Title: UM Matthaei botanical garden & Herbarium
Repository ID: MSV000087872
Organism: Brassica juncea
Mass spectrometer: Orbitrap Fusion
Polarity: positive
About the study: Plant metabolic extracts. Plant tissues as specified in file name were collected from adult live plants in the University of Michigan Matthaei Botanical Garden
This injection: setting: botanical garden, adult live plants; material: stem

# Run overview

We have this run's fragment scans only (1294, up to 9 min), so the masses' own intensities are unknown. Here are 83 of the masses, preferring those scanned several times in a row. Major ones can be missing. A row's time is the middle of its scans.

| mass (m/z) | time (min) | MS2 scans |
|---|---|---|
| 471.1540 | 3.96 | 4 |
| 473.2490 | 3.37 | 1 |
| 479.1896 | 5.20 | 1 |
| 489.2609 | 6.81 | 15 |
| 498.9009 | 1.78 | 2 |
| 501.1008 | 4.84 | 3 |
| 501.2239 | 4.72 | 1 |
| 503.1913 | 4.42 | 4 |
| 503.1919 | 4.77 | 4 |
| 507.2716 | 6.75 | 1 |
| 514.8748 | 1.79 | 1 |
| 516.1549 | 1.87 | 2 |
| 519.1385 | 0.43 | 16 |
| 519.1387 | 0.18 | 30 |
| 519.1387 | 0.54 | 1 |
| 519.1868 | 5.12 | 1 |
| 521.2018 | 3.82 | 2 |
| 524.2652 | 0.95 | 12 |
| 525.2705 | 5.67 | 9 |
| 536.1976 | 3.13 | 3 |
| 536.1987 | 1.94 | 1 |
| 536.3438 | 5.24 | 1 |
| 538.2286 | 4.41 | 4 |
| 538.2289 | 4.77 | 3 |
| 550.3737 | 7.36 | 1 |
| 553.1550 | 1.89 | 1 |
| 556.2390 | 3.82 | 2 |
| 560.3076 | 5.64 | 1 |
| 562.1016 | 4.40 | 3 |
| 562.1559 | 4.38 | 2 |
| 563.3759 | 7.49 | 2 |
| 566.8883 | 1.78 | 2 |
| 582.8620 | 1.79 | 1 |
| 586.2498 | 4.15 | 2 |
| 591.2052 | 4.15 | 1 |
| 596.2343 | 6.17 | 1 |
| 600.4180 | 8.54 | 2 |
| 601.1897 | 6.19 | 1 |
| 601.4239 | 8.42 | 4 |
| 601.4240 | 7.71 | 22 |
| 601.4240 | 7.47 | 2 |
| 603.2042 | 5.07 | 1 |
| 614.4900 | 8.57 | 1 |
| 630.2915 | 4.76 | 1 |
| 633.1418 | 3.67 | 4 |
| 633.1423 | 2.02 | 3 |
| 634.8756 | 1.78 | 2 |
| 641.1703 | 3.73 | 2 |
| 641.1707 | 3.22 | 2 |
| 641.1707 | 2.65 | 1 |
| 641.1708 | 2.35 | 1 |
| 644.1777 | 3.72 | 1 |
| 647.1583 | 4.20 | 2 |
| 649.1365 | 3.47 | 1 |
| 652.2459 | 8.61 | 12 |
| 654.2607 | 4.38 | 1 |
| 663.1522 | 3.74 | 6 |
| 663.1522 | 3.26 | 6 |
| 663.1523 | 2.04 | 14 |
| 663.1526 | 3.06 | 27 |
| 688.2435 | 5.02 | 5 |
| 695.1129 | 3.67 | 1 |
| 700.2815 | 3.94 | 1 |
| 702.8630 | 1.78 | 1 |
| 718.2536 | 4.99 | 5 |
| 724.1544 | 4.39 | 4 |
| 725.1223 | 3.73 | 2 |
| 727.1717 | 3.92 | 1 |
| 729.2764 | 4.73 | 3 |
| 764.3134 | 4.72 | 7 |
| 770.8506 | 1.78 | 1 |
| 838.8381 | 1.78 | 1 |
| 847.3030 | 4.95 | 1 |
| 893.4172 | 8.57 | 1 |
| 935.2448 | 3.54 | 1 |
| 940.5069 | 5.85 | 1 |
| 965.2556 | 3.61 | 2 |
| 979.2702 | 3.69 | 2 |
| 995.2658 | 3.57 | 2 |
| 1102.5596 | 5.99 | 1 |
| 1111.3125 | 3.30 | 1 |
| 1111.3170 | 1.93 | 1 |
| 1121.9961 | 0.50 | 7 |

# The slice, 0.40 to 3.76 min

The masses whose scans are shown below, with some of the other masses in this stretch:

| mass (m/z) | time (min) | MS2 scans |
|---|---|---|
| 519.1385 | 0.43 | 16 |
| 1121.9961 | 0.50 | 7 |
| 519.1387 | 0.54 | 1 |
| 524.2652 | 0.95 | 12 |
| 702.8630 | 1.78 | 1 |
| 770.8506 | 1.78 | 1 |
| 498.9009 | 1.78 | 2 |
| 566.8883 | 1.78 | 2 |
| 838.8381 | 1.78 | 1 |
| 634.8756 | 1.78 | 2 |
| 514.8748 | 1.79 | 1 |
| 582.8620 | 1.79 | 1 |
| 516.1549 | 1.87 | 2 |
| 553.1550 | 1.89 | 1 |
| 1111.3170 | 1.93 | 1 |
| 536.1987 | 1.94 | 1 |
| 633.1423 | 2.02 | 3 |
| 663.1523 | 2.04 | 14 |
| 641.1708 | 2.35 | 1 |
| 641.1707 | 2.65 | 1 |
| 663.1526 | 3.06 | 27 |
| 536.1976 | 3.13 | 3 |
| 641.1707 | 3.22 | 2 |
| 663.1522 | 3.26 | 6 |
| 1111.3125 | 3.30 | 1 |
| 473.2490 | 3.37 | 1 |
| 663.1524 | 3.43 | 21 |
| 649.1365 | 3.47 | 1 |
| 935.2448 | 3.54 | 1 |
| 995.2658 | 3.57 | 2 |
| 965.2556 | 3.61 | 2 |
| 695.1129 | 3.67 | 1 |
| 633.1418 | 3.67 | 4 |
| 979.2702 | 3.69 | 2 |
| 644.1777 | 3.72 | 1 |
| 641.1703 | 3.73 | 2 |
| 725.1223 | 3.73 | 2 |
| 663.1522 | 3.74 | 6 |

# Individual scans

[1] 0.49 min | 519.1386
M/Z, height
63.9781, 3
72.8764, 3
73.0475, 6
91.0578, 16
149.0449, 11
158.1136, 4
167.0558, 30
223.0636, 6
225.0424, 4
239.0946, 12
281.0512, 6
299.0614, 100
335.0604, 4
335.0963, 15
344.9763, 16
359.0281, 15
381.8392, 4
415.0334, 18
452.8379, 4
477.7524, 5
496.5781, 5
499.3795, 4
Likely siloxane background ion.

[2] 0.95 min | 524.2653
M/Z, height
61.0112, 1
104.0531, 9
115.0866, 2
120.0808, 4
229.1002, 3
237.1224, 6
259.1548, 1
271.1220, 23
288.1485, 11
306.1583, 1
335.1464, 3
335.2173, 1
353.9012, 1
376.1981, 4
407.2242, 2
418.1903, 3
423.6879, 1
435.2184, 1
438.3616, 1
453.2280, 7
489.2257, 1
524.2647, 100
[M+H]+ of C23H37N7O5S; a weak lead is Met-Arg-Phe-Ala acetate salt, CSCCC(N)C(=O)NC(CCCN=C(N)N)C(=O)NC(Cc1ccccc1)C(=O)NC(C)C(=O)O or something close to it. Class: Polypeptides.
Fragment ions:
  104.0531: C4H10NS+
  115.0866: C5H11N2O+
  120.0808: C8H10N+
  229.1002: C10H17N2O2S+
  376.1981: C18H26N5O4+
  418.1903: C20H28N5O3S+
  435.2184: C20H31N6O3S+
  453.2280: C20H33N6O4S+
  524.2647: C23H38N7O5S+ (precursor)
Chance of each structure for C23H37N7O5S [M+H]+:
  Met-Arg-Phe-Ala acetate salt, CSCCC(N)C(=O)NC(CCCN=C(N)N)C(=O)NC(Cc1ccccc1)C(=O)NC(C)C(=O)O, p=0.24
  none of these, p=0.76

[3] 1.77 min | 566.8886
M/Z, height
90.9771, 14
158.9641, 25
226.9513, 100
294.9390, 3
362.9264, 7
Likely salt cluster ion.

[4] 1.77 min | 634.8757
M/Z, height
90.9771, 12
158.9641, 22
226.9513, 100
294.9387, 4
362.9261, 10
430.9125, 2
Likely salt cluster ion.

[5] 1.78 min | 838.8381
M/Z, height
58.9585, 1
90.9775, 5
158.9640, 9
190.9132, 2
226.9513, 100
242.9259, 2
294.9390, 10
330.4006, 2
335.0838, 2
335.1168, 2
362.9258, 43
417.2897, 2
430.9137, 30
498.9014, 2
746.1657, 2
Likely salt cluster ion.

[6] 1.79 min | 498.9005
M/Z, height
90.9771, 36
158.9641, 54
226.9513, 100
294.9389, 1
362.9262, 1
Likely salt cluster ion.

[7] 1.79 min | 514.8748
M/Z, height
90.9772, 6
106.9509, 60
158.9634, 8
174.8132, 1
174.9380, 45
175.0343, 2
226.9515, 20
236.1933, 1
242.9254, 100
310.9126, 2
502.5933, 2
Likely inorganic or metal-containing ion.

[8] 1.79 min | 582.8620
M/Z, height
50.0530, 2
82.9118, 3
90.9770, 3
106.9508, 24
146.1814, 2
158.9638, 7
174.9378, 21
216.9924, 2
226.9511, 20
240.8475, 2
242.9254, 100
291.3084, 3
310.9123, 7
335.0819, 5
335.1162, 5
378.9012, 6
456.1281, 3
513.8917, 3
Likely inorganic or metal-containing ion.

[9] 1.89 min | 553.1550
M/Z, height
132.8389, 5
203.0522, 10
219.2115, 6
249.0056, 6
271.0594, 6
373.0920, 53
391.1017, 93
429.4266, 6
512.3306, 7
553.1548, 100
Tentative composition C25H29O14+.
Fragment ions:
  271.0594: C15H11O5+
  373.0920: C19H17O8+
  391.1017: C19H19O9+
  553.1548: C25H29O14+ (precursor)

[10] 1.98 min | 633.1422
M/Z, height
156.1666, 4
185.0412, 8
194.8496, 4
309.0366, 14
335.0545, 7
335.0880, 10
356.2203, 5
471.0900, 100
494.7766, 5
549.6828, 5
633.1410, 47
Likely kaempferol 3,7-di-O-glucoside, O=c1c(OC2OC(CO)C(O)C(O)C2O)c(-c2ccc(O)cc2)oc2cc(OC3OC(CO)C(O)C(O)C3O)cc(O)c12 or a close isomer (C27H30O16, [M+Na]+).
Fragment ions:
  185.0412: C6H10NaO5+
  309.0366: C15H10NaO6+
  335.0880: C18H16NaO5+
  471.0900: C21H20NaO11+
  633.1410: C27H30NaO16+ (precursor)
Chance of each structure for C27H30O16 [M+Na]+:
  kaempferol 3,7-di-O-glucoside, O=c1c(OC2OC(CO)C(O)C(O)C2O)c(-c2ccc(O)cc2)oc2cc(OC3OC(CO)C(O)C(O)C3O)cc(O)c12, p=0.10
  Cyanidin-3,5-di-O-glucoside, [O-]c1cc(-c2[o+]c3cc(O)cc(OC4OC(CO)C(O)C(O)C4O)c3cc2OC2OC(CO)C(O)C(O)C2O)ccc1O, p=0.10
  none of these, p=0.80

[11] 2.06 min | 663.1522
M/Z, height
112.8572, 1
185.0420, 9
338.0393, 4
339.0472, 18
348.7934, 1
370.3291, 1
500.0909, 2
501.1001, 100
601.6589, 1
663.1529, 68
C28H32NaO17+; most likely C28H32O17 as [M+Na]+. No structure assigned. Class: Flavonoids.
Fragment ions:
  185.0420: C6H10NaO5+
  339.0472: C16H12NaO7+
  501.1001: C22H22NaO12+
  663.1529: C28H32NaO17+ (precursor)
Chance of each structure for C28H32O17 [M+Na]+:
  Isorhamnetin-3,7-di-O-glucoside, COc1cc(-c2oc3cc(OC4OC(CO)C(O)C(O)C4O)cc(O)c3c(=O)c2OC2OC(CO)C(O)C(O)C2O)ccc1O, p=0.18
  COc1cc(-c2oc3cc(O)cc(O)c3c(=O)c2OC2OC(CO)C(O)C(O)C2O)ccc1OC1OC(CO)C(O)C(O)C1O, p=0.10
  none of these, p=0.72

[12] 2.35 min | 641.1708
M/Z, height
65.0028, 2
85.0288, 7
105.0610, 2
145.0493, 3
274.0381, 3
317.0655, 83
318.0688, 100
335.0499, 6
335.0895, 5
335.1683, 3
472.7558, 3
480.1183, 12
Composition C28H33O17+; not identified further. Class: Flavonoids.
Fragment ions:
  85.0288: C4H5O2+
  317.0655: C16H13O7+

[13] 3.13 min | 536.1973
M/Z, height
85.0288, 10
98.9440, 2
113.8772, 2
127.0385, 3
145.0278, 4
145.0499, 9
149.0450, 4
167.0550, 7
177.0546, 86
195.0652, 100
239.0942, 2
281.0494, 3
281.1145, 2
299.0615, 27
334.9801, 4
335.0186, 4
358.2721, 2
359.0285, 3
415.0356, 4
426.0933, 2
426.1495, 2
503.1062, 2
C22H34NO14+; most likely C22H30O14 as [M+NH4]+. No structure assigned. Class: Organooxygen compounds.
Fragment ions:
  85.0288: C4H5O2+
  145.0499: C6H9O4+
  149.0450: C5H9O5+
  167.0550: C5H11O6+
  177.0546: C10H9O3+
  195.0652: C10H11O4+
  299.0615: C9H15O11+
Chance of each structure for C22H30O14 [M+NH4]+:
  COc1cc(C=CC(=O)O)ccc1OC1OC(COC2OC(CO)C(O)C(O)C2O)C(O)C(O)C1O (in silico), p=0.07
  COc1cc(C=CC(=O)O)ccc1OC1OC(CO)C(OC2OC(CO)C(O)C(O)C2O)C(O)C1O, p=0.04
  COc1cc(C=CC(=O)O)ccc1OC1OC(CO)C(O)C(O)C1OC1OC(CO)C(O)C(O)C1O (in silico), p=0.03
  none of these, p=0.86

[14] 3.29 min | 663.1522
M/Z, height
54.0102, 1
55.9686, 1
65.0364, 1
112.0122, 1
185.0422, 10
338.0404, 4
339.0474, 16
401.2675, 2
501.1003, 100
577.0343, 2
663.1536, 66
C28H32NaO17+; most likely C28H32O17 as [M+Na]+. No structure assigned. Class: Flavonoids.
Fragment ions:
  185.0422: C6H10NaO5+
  339.0474: C16H12NaO7+
  501.1003: C22H22NaO12+
  663.1536: C28H32NaO17+ (precursor)
Chance of each structure for C28H32O17 [M+Na]+:
  Isorhamnetin-3,7-di-O-glucoside, COc1cc(-c2oc3cc(OC4OC(CO)C(O)C(O)C4O)cc(O)c3c(=O)c2OC2OC(CO)C(O)C(O)C2O)ccc1O, p=0.18
  COc1cc(-c2oc3cc(O)cc(O)c3c(=O)c2OC2OC(CO)C(O)C(O)C2O)ccc1OC1OC(CO)C(O)C(O)C1O, p=0.10
  none of these, p=0.72

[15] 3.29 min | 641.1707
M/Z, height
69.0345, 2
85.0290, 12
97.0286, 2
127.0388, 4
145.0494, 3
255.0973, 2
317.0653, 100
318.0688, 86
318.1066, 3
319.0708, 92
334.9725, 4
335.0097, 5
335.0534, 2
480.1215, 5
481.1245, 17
Comes out with scan 14, and together they fit one molecule, C28H32O17, as [M+Na]+ there and [M+H]+ here. Likely Isorhamnetin-3,7-di-O-glucoside, COc1cc(-c2oc3cc(OC4OC(CO)C(O)C(O)C4O)cc(O)c3c(=O)c2OC2OC(CO)C(O)C(O)C2O)ccc1O or a close isomer (C28H32O17, [M+H]+). Class: Flavonoids.
Fragment ions:
  85.0290: C4H5O2+
  317.0653: C16H13O7+

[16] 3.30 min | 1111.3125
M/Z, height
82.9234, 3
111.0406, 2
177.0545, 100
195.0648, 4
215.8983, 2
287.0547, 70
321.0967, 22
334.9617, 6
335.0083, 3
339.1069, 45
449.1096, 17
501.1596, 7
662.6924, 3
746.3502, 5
[M+H]+ of C49H58O29: COc1cc(C=CC(=O)OC2C(OC3C(Oc4c(-c5ccc(O)cc5)oc5cc(OC6OC(CO)C(OC7OC(CO)C(O)C(O)C7O)C(O)C6O)cc(O)c5c4=O)OC(CO)C(O)C3O)OC(CO)C(O)C2O)ccc1O, or an isomer much like it. Class: Flavonoids.
Fragment ions:
  177.0545: C10H9O3+
  287.0547: C15H11O6+
  321.0967: C16H17O7+
  339.1069: C16H19O8+
  449.1096: C21H21O11+
  501.1596: C22H29O13+

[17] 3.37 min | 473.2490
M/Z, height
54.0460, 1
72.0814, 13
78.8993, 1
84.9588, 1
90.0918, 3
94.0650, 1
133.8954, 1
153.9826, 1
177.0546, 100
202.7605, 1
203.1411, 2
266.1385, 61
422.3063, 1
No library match. Formula candidates: C22H37N2O9+, score 0.37. By mass alone: 72.0814 C4H10N+.

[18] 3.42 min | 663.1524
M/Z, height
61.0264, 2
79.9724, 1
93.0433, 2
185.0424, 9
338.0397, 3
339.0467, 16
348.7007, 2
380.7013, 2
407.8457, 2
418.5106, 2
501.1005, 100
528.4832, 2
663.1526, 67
[M+Na]+ of C28H32O17: Isorhamnetin-3,7-di-O-glucoside, COc1cc(-c2oc3cc(OC4OC(CO)C(O)C(O)C4O)cc(O)c3c(=O)c2OC2OC(CO)C(O)C(O)C2O)ccc1O, or an isomer much like it.
Fragment ions:
  185.0424: C6H10NaO5+
  339.0467: C16H12NaO7+
  501.1005: C22H22NaO12+
  663.1526: C28H32NaO17+ (precursor)
Chance of each structure for C28H32O17 [M+Na]+:
  Isorhamnetin-3,7-di-O-glucoside, COc1cc(-c2oc3cc(OC4OC(CO)C(O)C(O)C4O)cc(O)c3c(=O)c2OC2OC(CO)C(O)C(O)C2O)ccc1O, p=0.10
  COc1ccc(-c2cc(=O)c3c(O)c(OC4OC(CO)C(O)C(O)C4O)c(O)c(OC4OC(CO)C(O)C(O)C4O)c3o2)cc1, p=0.05
  COc1cc(-c2oc3cc(O)cc(O)c3c(=O)c2OC2OC(CO)C(O)C(O)C2O)ccc1OC1OC(CO)C(O)C(O)C1O, p=0.04
  none of these, p=0.81

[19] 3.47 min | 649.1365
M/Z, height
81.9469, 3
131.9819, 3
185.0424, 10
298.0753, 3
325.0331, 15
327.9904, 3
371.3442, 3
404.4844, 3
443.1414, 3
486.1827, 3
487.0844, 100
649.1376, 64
[M+Na]+ of C27H30O17; a weak lead is q-Gal-glu, O=c1c(OC2OC(CO)C(O)C(O)C2O)c(-c2ccc(O)c(O)c2)oc2cc(OC3OC(CO)C(O)C(O)C3O)cc(O)c12 or something close to it. Class: Flavonoids.
Fragment ions:
  185.0424: C6H10NaO5+
  325.0331: C15H10NaO7+
  487.0844: C21H20NaO12+
  649.1376: C27H30NaO17+ (precursor)

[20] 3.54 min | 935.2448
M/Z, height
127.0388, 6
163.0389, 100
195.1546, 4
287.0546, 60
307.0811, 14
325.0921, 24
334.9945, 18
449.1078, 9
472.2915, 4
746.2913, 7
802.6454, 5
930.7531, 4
[M+H]+ of C42H46O24; a weak lead is O=C(C=Cc1ccc(O)c(O)c1)OC1C(OC2C(Oc3c(-c4ccc(O)cc4)oc4cc(OC5OC(CO)C(O)C(O)C5O)cc(O)c4c3=O)OC(CO)C(O)C2O)OC(CO)C(O)C1O or something close to it. Class: Flavonoids.
Fragment ions:
  127.0388: C6H7O3+
  163.0389: C9H7O3+
  287.0546: C15H11O6+
  307.0811: C15H15O7+
  325.0921: C15H17O8+
  449.1078: C21H21O11+
Chance of each structure for C42H46O24 [M+H]+:
  O=C(C=Cc1ccc(O)c(O)c1)OC1C(OC2C(Oc3c(-c4ccc(O)cc4)oc4cc(OC5OC(CO)C(O)C(O)C5O)cc(O)c4c3=O)OC(CO)C(O)C2O)OC(CO)C(O)C1O, p=0.19
  O=C(C=Cc1ccc(O)c(O)c1)OC1C(O)C(CO)OC(OC2C(Oc3c(-c4ccc(O)cc4)oc4cc(OC5OC(CO)C(O)C(O)C5O)cc(O)c4c3=O)OC(CO)C(O)C2O)C1O, p=0.06
  O=C(C=Cc1ccc(O)c(O)c1)OCC1OC(OC2C(Oc3c(-c4ccc(O)cc4)oc4cc(OC5OC(CO)C(O)C(O)C5O)cc(O)c4c3=O)OC(CO)C(O)C2O)C(O)C(O)C1O, p=0.06
  O=C(C=Cc1ccc(O)c(O)c1)OCC1OC(Oc2c(-c3ccc(O)cc3)oc3cc(OC4OC(CO)C(O)C(O)C4O)cc(O)c3c2=O)C(OC2OC(CO)C(O)C(O)C2O)C(O)C1O, p=0.06
  none of these, p=0.63

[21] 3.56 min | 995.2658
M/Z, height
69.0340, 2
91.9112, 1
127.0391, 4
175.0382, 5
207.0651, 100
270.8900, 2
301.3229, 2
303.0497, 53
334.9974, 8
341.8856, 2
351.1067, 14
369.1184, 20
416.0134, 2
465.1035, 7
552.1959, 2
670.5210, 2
C44H51O26+; most likely C44H50O26 as [M+H]+. No structure assigned.
Fragment ions:
  127.0391: C6H7O3+
  175.0382: C10H7O3+
  207.0651: C11H11O4+
  303.0497: C15H11O7+
  351.1067: C17H19O8+
  369.1184: C17H21O9+
  465.1035: C21H21O12+
Chance of each structure for C44H50O26 [M+H]+:
  COc1cc(C=CC(=O)OC2C(OC3C(Oc4c(-c5ccc(O)c(O)c5)oc5cc(OC6OC(CO)C(O)C(O)C6O)cc(O)c5c4=O)OC(CO)C(O)C3O)OC(CO)C(O)C2O)cc(OC)c1O, p=0.13
  COc1cc(C=CC(=O)OCC2OC(OC3C(Oc4c(-c5ccc(O)c(O)c5)oc5cc(OC6OC(CO)C(O)C(O)C6O)cc(O)c5c4=O)OC(CO)C(O)C3O)C(O)C(O)C2O)cc(OC)c1O, p=0.07
  COc1cc(C=CC(=O)OC2C(OCC3OC(Oc4cc(O)c5c(=O)c(OC6OC(CO)C(O)C(O)C6O)c(-c6ccc(O)c(O)c6)oc5c4)C(O)C(O)C3O)OC(CO)C(O)C2O)cc(OC)c1O, p=0.06
  COc1cc(C=CC(=O)OCC2OC(OC3C(Oc4c(-c5ccc(O)c(O)c5)oc5cc(O)cc(O)c5c4=O)OC(CO)C(O)C3O)C(OC3OC(CO)C(O)C(O)C3O)C(O)C2O)cc(OC)c1O (in silico), p=0.03
  none of these, p=0.71

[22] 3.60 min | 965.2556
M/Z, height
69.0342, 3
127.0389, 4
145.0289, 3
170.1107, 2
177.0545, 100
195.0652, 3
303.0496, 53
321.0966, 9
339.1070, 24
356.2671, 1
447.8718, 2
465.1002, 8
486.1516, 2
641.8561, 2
Composition C43H49O25+; not identified further. Class: Flavonoids.
Fragment ions:
  177.0545: C10H9O3+
  303.0496: C15H11O7+
  321.0966: C16H17O7+
  339.1070: C16H19O8+

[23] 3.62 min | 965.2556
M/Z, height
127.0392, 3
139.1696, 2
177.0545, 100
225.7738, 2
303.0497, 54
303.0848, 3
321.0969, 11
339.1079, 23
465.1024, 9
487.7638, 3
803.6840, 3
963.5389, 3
Composition C43H49O25+; not identified further.
Fragment ions:
  177.0545: C10H9O3+
  303.0497: C15H11O7+
  321.0969: C16H17O7+
  339.1079: C16H19O8+
  465.1024: C21H21O12+

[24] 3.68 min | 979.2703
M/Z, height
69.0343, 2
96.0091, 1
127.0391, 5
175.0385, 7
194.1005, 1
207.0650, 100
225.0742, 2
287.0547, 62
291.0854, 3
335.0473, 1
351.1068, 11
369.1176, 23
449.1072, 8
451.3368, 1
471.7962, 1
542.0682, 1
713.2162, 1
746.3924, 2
[M+H]+ of C44H50O25; a weak lead is COc1cc(C=CC(=O)OC2C(OC3C(Oc4c(-c5ccc(O)cc5)oc5cc(OC6OC(CO)C(O)C(O)C6O)cc(O)c5c4=O)OC(CO)C(O)C3O)OC(CO)C(O)C2O)cc(OC)c1O or something close to it. Class: Flavonoids.
Fragment ions:
  127.0391: C6H7O3+
  175.0385: C10H7O3+
  207.0650: C11H11O4+
  287.0547: C15H11O6+
  351.1068: C17H19O8+
  369.1176: C17H21O9+
  449.1072: C21H21O11+
Chance of each structure for C44H50O25 [M+H]+:
  COc1cc(C=CC(=O)OC2C(OC3C(Oc4c(-c5ccc(O)cc5)oc5cc(OC6OC(CO)C(O)C(O)C6O)cc(O)c5c4=O)OC(CO)C(O)C3O)OC(CO)C(O)C2O)cc(OC)c1O, p=0.05
  COc1cc(C=CC(=O)OC2C(Oc3c(-c4ccc(O)cc4)oc4cc(OC5OC(CO)C(O)C(O)C5OC5OC(CO)C(O)C(O)C5O)cc(O)c4c3=O)OC(CO)C(O)C2O)cc(OC)c1O, p=0.05
  COc1cc(C=CC(=O)OCC2OC(OC3C(Oc4c(-c5ccc(O)cc5)oc5cc(OC6OC(CO)C(O)C(O)C6O)cc(O)c5c4=O)OC(CO)C(O)C3O)C(O)C(O)C2O)cc(OC)c1O, p=0.04
  none of these, p=0.86

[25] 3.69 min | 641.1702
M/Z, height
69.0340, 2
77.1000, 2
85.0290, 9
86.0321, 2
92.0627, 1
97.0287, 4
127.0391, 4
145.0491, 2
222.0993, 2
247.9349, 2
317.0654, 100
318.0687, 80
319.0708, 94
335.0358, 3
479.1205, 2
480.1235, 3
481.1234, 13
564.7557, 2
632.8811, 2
Likely Isorhamnetin-3,7-di-O-glucoside, COc1cc(-c2oc3cc(OC4OC(CO)C(O)C(O)C4O)cc(O)c3c(=O)c2OC2OC(CO)C(O)C(O)C2O)ccc1O or a close isomer (C28H32O17, [M+H]+).
Fragment ions:
  85.0290: C4H5O2+
  97.0287: C5H5O2+
  127.0391: C6H7O3+
  317.0654: C16H13O7+

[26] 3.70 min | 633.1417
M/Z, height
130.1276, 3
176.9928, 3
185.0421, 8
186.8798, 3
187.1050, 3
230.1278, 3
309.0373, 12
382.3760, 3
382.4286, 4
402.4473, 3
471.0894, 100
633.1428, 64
Likely kaempferol 3,7-di-O-glucoside, O=c1c(OC2OC(CO)C(O)C(O)C2O)c(-c2ccc(O)cc2)oc2cc(OC3OC(CO)C(O)C(O)C3O)cc(O)c12 or a close isomer (C27H30O16, [M+Na]+). Class: Flavonoids.
Fragment ions:
  185.0421: C6H10NaO5+
  309.0373: C15H10NaO6+
  471.0894: C21H20NaO11+
  633.1428: C27H30NaO16+ (precursor)
Chance of each structure for C27H30O16 [M+Na]+:
  kaempferol 3,7-di-O-glucoside, O=c1c(OC2OC(CO)C(O)C(O)C2O)c(-c2ccc(O)cc2)oc2cc(OC3OC(CO)C(O)C(O)C3O)cc(O)c12, p=0.15
  Cyanidin-3,5-di-O-glucoside, [O-]c1cc(-c2[o+]c3cc(O)cc(OC4OC(CO)C(O)C(O)C4O)c3cc2OC2OC(CO)C(O)C(O)C2O)ccc1O, p=0.10
  none of these, p=0.75

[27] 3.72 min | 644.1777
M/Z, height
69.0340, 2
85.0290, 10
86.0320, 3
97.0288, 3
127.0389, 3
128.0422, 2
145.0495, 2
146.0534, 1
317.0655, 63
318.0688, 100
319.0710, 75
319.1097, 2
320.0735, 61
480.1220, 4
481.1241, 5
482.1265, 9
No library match. Formula: undetermined. Mass differences fit C12H20O10 to 320.0735. By mass alone: 85.0290 C4H5O2+.

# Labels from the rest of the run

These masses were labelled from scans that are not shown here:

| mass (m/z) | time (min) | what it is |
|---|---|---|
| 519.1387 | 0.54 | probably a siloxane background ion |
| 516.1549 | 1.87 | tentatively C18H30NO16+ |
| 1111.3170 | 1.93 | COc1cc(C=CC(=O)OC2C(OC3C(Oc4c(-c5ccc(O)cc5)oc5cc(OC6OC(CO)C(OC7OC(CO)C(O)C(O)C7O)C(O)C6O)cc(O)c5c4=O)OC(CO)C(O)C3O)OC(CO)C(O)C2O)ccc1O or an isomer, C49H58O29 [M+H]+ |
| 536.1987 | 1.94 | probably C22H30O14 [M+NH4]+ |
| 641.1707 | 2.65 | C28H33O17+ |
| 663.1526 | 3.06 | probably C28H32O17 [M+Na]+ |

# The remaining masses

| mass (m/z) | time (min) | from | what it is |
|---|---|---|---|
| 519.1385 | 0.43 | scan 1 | probably a siloxane background ion |
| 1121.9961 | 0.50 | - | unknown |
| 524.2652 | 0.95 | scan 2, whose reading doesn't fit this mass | unknown |
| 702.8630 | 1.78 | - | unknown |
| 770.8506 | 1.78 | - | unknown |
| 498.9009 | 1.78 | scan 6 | probably a salt cluster ion |
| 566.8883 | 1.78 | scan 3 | probably a salt cluster ion |
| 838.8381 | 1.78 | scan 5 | probably a salt cluster ion |
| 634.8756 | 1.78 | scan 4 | probably a salt cluster ion |
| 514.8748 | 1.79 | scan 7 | probably an inorganic or metal-containing ion |
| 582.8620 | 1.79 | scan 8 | probably an inorganic or metal-containing ion |
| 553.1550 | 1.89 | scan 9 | tentatively C25H29O14+ |
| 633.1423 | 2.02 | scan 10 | likely kaempferol 3,7-di-O-glucoside or an isomer, C27H30O16 [M+Na]+ |
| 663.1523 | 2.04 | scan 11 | probably C28H32O17 [M+Na]+ |
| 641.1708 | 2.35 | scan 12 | C28H33O17+ |
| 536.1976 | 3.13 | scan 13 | probably C22H30O14 [M+NH4]+ |
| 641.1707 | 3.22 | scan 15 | likely Isorhamnetin-3,7-di-O-glucoside or an isomer, C28H32O17 [M+H]+ |
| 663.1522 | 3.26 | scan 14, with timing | probably [M+Na]+ of the molecule that gives 641.1707 (likely Isorhamnetin-3,7-di-O-glucoside or an isomer) |
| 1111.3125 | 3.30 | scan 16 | COc1cc(C=CC(=O)OC2C(OC3C(Oc4c(-c5ccc(O)cc5)oc5cc(OC6OC(CO)C(OC7OC(CO)C(O)C(O)C7O)C(O)C6O)cc(O)c5c4=O)OC(CO)C(O)C3O)OC(CO)C(O)C2O)ccc1O or an isomer, C49H58O29 [M+H]+ |
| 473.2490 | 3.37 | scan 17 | unknown |
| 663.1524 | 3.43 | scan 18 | Isorhamnetin-3,7-di-O-glucoside or an isomer, C28H32O17 [M+Na]+ |
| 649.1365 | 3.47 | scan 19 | tentatively q-Gal-glu or an isomer, C27H30O17 [M+Na]+ |
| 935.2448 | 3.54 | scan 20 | tentatively O=C(C=Cc1ccc(O)c(O)c1)OC1C(OC2C(Oc3c(-c4ccc(O)cc4)oc4cc(OC5OC(CO)C(O)C(O)C5O)cc(O)c4c3=O)OC(CO)C(O)C2O)OC(CO)C(O)C1O or an isomer, C42H46O24 [M+H]+ |
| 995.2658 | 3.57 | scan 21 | probably C44H50O26 [M+H]+ |
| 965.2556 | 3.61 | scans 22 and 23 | C43H49O25+ |
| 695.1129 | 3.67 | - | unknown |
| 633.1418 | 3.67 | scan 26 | likely kaempferol 3,7-di-O-glucoside or an isomer, C27H30O16 [M+Na]+ |
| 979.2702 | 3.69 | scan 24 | tentatively COc1cc(C=CC(=O)OC2C(OC3C(Oc4c(-c5ccc(O)cc5)oc5cc(OC6OC(CO)C(O)C(O)C6O)cc(O)c5c4=O)OC(CO)C(O)C3O)OC(CO)C(O)C2O)cc(OC)c1O or an isomer, C44H50O25 [M+H]+ |
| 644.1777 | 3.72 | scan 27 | unknown |
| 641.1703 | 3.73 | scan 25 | likely Isorhamnetin-3,7-di-O-glucoside or an isomer, C28H32O17 [M+H]+ |
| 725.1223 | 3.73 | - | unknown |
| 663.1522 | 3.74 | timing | probably [M+Na]+ of the molecule that gives 641.1703 (likely Isorhamnetin-3,7-di-O-glucoside or an isomer) |

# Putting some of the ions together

- At 3.22 min, 2 masses probably come from one molecule, likely Isorhamnetin-3,7-di-O-glucoside or an isomer (C28H32O17): 641.1707 [M+H]+ and 663.1522 [M+Na]+.
- At 3.73 min, 2 masses probably come from one molecule, likely Isorhamnetin-3,7-di-O-glucoside or an isomer (C28H32O17): 641.1703 [M+H]+ and 663.1522 [M+Na]+.